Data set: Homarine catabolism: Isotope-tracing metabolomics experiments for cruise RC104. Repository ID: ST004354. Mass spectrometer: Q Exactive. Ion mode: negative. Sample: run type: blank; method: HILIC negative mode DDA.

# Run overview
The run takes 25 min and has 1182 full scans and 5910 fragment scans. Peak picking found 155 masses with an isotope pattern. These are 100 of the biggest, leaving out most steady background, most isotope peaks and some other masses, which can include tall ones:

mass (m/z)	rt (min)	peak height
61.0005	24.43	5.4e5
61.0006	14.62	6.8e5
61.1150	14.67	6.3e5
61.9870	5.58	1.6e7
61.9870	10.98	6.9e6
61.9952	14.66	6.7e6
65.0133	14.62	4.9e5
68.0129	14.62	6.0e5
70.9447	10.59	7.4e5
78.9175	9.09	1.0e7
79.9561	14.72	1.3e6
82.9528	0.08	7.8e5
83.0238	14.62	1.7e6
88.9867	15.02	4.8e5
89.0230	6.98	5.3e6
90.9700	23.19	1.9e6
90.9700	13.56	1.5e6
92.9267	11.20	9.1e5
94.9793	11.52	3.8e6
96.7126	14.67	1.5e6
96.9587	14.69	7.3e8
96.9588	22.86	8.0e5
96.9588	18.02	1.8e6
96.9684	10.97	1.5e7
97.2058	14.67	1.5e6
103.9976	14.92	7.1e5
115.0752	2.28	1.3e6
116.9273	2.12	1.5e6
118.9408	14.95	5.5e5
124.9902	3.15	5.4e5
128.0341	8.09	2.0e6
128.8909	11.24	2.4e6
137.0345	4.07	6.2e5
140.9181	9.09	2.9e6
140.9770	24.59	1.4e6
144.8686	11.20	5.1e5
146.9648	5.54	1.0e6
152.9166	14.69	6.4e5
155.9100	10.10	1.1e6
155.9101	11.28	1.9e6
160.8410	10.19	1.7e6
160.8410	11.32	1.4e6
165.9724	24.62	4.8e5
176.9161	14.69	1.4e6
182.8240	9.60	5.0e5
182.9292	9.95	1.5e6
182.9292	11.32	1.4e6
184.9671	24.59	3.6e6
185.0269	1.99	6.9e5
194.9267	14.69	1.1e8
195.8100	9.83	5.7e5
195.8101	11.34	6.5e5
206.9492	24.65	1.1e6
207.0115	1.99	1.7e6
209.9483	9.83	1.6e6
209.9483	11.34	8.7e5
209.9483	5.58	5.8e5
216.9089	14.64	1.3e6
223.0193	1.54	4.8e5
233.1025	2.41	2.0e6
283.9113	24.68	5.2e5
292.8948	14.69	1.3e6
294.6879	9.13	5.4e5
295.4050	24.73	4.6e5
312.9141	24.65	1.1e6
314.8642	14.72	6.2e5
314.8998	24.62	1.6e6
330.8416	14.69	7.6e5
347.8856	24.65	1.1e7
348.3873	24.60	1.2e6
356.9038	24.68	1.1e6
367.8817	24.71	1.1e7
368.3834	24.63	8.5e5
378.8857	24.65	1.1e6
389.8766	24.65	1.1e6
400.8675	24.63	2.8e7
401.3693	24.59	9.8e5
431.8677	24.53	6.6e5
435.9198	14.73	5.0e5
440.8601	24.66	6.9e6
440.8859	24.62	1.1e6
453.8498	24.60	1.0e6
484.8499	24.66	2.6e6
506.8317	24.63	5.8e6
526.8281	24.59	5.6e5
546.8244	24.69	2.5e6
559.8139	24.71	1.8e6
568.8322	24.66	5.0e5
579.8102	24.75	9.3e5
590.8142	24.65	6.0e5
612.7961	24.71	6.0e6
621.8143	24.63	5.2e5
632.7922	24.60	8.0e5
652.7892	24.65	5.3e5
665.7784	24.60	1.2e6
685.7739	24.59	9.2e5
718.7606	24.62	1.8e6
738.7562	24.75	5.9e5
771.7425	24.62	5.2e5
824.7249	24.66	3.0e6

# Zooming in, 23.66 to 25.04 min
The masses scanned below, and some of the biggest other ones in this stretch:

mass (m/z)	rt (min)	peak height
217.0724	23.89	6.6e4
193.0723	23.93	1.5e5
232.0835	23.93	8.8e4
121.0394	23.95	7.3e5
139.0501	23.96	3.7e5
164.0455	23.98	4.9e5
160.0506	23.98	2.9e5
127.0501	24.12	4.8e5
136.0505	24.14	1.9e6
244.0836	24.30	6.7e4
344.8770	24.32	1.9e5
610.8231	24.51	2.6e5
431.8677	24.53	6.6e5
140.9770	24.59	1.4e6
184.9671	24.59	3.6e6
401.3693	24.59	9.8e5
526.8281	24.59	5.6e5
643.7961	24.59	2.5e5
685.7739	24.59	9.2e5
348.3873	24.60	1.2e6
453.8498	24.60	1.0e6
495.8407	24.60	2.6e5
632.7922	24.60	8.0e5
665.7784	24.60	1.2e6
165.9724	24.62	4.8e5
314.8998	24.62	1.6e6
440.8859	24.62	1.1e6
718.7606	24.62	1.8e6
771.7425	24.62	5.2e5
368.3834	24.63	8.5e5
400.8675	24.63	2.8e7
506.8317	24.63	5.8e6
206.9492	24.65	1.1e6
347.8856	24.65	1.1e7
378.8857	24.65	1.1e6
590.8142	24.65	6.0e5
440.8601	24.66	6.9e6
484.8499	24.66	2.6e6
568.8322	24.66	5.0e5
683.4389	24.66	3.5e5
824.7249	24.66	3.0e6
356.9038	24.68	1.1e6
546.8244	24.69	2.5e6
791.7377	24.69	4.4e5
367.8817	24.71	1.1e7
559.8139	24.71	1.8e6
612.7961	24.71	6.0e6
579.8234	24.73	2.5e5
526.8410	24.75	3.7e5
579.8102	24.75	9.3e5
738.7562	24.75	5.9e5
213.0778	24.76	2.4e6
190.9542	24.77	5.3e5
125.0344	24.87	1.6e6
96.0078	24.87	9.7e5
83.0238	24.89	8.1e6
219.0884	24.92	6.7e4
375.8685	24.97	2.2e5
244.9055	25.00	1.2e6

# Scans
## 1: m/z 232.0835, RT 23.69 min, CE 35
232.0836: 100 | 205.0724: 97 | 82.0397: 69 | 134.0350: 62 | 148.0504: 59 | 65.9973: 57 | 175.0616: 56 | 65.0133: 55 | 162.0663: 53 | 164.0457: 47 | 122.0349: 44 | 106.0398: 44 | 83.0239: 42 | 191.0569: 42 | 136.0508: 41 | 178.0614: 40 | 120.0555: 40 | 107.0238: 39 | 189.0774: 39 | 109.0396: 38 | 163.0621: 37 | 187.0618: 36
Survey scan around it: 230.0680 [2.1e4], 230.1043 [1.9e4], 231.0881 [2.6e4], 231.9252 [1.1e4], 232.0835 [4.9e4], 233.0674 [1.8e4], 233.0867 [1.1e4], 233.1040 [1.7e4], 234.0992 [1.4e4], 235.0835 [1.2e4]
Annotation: Tentative composition C10H10N5O2-. A better scan would help confirm this.

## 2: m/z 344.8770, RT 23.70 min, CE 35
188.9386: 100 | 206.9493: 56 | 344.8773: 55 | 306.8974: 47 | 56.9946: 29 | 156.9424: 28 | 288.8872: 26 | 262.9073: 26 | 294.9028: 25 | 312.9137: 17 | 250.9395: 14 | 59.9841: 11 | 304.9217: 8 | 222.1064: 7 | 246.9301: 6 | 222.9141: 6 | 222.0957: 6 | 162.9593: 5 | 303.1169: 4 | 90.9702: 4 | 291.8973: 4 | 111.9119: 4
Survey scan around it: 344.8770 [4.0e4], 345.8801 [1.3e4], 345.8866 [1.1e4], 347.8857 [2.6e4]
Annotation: Likely inorganic or metal-containing ion.

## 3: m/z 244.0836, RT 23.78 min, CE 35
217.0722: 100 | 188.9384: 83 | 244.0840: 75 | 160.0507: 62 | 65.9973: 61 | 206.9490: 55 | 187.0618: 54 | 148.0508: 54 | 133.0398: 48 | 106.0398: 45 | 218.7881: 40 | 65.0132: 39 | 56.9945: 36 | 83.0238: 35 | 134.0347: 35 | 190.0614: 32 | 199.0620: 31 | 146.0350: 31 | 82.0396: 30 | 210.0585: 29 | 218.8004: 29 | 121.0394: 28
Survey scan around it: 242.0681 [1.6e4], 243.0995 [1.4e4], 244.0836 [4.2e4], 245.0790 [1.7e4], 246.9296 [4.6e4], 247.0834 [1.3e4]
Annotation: Tentative composition C11H10N5O2-. A better scan would help confirm this.

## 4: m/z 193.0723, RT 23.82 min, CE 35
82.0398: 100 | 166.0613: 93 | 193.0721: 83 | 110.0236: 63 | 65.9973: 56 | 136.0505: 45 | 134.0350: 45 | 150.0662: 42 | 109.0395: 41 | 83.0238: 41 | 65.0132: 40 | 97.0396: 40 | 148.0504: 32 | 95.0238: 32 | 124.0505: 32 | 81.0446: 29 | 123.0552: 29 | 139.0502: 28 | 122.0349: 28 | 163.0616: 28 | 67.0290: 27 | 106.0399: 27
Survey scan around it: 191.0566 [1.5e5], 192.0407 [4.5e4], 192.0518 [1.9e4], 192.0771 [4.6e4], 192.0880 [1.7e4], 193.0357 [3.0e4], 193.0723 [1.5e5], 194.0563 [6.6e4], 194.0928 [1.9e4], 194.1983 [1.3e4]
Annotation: Tentative composition C7H13O6-. Another ion of the same compound would help confirm this. Some main peaks are unassigned, so the spectrum may be mixed.

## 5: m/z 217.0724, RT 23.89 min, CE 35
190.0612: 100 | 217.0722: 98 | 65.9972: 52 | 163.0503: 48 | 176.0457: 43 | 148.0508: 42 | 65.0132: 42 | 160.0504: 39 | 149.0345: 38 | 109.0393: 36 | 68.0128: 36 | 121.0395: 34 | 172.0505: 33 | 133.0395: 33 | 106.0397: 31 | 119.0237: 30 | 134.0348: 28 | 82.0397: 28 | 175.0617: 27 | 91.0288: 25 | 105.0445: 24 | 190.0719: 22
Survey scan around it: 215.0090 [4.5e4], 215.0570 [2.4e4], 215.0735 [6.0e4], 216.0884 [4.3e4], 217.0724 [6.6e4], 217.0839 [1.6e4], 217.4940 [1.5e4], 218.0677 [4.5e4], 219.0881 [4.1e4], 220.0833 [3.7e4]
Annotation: Tentative composition C10H9N4O2-. Possibly formed in the source.

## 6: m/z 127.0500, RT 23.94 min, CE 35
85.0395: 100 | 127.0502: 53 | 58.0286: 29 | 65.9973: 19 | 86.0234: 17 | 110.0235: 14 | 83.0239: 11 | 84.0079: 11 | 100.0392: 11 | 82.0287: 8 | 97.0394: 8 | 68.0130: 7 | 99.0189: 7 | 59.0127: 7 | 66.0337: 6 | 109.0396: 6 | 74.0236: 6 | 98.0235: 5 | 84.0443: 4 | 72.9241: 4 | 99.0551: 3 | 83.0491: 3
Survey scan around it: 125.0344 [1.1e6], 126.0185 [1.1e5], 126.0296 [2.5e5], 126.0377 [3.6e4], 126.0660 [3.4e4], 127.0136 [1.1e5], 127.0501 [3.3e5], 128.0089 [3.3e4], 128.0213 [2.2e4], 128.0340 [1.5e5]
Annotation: Losses from the precursor: NH3 to 110.0235, HCN to 100.0392, C2H2O to 85.0395.

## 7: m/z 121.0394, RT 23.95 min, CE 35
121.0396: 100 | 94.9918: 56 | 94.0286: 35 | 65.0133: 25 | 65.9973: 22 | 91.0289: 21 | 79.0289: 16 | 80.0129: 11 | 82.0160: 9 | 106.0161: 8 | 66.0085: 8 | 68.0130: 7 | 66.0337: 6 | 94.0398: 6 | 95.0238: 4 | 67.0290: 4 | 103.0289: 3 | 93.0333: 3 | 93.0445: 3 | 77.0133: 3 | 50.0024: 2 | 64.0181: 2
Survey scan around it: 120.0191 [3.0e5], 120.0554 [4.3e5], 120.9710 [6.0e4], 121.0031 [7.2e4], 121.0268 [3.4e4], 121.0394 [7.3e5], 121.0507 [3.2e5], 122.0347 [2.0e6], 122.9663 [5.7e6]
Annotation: Losses from the precursor: HCN to 94.0286, CH2O to 91.0289, C2H2O to 79.0289.

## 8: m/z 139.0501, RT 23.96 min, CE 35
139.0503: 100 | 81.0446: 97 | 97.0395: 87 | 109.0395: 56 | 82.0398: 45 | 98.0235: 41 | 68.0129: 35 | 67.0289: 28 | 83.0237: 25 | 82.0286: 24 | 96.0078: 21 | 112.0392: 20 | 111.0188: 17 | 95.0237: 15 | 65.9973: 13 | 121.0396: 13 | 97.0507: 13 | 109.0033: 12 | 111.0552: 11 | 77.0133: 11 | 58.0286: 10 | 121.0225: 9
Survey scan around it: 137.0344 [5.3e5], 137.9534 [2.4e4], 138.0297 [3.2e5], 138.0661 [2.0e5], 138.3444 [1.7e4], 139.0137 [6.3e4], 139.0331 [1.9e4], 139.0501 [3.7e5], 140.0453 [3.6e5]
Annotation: Losses from the precursor: HCN to 112.0392, C2H4 to 111.0188, CH2O to 109.0395, C2H2O to 97.0395.

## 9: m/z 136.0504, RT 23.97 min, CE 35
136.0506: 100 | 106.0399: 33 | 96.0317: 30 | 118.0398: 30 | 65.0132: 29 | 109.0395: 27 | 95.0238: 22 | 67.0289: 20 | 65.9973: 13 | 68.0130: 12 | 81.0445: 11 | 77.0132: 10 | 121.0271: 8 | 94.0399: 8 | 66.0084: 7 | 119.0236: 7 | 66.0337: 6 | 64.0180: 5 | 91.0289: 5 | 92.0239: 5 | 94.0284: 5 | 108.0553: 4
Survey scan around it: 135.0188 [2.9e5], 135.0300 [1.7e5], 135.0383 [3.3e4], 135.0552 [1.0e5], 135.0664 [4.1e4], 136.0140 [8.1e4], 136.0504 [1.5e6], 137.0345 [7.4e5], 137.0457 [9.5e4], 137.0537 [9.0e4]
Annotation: Losses from the precursor: H2O to 118.0398, HCN to 109.0395, CH2O to 106.0399, C2H2O to 94.0399.

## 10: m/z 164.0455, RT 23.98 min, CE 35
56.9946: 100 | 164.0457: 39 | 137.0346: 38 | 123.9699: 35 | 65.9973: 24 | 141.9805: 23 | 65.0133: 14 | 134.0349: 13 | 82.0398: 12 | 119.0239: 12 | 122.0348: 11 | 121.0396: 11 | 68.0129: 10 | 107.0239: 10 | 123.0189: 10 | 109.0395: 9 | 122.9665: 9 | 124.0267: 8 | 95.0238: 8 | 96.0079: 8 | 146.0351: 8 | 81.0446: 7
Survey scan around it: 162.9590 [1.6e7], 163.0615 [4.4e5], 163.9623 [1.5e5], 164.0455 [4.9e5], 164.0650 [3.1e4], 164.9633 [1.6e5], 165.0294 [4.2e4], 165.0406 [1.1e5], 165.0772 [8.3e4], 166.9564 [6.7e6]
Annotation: Losses from the precursor: HCN to 137.0346, CH2O to 134.0349, C2H2O to 122.0348, CH3NO to 119.0239.

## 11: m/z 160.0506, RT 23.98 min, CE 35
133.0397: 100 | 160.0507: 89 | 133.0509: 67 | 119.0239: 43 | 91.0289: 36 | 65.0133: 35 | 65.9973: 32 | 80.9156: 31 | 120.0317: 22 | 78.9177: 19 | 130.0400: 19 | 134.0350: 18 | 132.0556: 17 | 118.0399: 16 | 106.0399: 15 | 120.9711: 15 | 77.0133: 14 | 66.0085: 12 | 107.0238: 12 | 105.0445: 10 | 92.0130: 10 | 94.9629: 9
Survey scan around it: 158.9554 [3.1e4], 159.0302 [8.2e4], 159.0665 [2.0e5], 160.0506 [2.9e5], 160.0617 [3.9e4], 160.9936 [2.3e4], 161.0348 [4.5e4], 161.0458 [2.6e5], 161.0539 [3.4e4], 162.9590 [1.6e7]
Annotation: Losses from the precursor: HCN to 133.0397, CO to 132.0556, CH2O to 130.0400, C2H2O to 118.0399.

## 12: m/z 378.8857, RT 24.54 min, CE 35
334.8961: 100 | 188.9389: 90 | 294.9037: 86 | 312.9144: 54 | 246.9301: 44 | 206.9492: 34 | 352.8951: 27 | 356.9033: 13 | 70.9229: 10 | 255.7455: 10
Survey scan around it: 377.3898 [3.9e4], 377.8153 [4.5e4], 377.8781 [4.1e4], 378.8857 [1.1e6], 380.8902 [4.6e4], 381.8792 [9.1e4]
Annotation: Likely inorganic or metal-containing ion.

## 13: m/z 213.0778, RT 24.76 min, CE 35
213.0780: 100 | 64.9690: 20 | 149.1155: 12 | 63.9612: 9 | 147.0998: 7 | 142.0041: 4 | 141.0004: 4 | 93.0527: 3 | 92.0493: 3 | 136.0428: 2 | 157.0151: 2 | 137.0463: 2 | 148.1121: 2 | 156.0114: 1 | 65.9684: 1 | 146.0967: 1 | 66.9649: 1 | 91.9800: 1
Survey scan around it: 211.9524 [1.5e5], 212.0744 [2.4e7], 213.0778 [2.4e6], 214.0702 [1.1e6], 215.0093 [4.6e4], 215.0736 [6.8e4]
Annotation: Losses from the precursor: C4H8 to 157.0151. Small ions: 157.0151 C6H5O5-.

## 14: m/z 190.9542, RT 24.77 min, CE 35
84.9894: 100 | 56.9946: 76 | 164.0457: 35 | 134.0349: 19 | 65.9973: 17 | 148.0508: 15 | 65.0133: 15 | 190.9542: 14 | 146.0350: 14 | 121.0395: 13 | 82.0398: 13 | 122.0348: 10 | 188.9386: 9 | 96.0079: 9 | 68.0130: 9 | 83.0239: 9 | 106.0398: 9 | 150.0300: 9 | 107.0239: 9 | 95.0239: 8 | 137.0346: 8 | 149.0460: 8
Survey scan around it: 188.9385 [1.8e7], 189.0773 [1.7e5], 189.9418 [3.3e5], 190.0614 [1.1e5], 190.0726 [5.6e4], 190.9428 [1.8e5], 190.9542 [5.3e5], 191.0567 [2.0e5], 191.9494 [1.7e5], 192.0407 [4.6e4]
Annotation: No annotation.

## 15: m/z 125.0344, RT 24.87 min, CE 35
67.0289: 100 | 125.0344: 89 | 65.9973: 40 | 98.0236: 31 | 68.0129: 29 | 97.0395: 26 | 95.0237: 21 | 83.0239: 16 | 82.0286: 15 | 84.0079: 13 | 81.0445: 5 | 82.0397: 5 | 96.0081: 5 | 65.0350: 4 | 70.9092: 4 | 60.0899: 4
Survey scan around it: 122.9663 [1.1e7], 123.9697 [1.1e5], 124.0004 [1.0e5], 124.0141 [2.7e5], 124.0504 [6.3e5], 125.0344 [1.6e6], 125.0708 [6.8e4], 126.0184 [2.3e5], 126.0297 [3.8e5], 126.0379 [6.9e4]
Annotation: Losses from the precursor: HCN to 98.0236, CO to 97.0395, CH2O to 95.0237, C2H2O to 83.0239.

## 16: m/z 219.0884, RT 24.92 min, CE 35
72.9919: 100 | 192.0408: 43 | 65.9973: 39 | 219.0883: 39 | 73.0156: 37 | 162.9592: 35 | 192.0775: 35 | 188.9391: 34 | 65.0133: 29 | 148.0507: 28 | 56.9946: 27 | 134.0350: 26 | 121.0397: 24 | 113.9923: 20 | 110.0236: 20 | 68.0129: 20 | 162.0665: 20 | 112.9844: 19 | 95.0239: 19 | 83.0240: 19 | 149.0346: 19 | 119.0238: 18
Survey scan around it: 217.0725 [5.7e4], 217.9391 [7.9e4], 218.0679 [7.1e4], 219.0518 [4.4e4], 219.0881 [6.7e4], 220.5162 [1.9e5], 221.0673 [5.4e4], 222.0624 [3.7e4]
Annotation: Losses from the precursor: HCN to 192.0775.

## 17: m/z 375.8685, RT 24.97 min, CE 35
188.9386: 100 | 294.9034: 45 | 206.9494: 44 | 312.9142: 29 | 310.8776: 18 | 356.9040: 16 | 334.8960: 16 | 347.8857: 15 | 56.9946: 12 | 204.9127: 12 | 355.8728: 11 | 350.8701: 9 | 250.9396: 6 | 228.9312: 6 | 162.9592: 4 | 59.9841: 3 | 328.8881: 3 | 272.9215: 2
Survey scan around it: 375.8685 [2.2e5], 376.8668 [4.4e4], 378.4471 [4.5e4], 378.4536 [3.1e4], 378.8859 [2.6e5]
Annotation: Likely inorganic or metal-containing ion.

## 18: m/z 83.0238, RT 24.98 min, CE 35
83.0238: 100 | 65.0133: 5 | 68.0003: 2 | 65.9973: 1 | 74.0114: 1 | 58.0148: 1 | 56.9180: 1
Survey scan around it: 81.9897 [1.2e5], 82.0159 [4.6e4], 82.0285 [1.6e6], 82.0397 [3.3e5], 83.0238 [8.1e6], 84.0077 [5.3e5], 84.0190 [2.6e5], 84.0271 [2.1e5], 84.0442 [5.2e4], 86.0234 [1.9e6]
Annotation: Losses from the precursor: NH3 to 65.9973, H2O to 65.0133.

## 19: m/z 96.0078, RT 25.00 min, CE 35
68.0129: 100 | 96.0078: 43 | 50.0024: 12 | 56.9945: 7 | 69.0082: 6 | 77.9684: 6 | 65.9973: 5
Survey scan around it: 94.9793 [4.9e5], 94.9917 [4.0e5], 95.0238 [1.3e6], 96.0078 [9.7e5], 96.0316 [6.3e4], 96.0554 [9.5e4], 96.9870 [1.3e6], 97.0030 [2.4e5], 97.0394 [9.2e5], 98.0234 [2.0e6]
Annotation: Losses from the precursor: CO to 68.0129, CH2O2 to 50.0024.

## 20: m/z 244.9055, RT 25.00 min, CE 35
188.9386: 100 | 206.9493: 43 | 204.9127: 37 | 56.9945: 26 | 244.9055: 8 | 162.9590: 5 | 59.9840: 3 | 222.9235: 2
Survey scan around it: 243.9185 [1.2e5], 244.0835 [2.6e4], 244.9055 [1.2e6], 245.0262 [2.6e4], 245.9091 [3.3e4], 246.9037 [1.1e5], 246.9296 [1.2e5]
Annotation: Likely inorganic or metal-containing ion.

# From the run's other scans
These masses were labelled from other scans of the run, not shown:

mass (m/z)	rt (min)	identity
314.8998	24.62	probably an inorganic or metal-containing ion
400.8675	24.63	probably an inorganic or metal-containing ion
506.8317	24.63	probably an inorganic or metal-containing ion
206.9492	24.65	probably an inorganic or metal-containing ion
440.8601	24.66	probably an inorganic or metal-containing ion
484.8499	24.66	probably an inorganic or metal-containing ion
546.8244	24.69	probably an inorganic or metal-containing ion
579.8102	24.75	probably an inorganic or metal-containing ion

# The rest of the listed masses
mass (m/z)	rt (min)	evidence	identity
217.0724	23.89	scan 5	tentatively C10H9N4O2-
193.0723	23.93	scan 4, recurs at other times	tentatively C7H13O6- (the spectrum may be mixed) (perhaps background, or a peak's tail)
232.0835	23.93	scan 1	tentatively C10H10N5O2-
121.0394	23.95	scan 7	not assigned
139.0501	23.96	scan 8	not assigned
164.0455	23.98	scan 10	not assigned
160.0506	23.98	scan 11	not assigned
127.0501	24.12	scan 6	not assigned
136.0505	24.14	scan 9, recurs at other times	not assigned (perhaps background, or a peak's tail)
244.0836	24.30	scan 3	tentatively C11H10N5O2-
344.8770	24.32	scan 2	probably an inorganic or metal-containing ion
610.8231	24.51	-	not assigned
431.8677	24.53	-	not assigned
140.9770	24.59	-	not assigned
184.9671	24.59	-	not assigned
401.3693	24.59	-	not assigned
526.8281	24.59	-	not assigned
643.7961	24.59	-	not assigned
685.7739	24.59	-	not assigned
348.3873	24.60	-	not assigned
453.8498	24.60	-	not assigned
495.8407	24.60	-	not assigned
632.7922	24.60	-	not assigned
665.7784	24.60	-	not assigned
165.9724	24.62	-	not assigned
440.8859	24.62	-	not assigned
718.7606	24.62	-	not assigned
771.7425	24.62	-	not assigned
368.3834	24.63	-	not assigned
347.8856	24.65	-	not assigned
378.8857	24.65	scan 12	probably an inorganic or metal-containing ion
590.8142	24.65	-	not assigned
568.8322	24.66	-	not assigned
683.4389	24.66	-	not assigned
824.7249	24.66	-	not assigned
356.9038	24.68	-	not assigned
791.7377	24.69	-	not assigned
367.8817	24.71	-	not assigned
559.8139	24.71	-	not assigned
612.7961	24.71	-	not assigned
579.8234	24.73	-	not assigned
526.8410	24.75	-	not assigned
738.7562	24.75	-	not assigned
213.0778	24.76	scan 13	not assigned
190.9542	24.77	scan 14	not assigned
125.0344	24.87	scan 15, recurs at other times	not assigned (perhaps background, or a peak's tail)
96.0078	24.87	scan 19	not assigned
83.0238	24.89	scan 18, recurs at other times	not assigned (perhaps background, or a peak's tail)
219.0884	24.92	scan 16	not assigned
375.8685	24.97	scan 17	probably an inorganic or metal-containing ion
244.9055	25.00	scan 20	probably an inorganic or metal-containing ion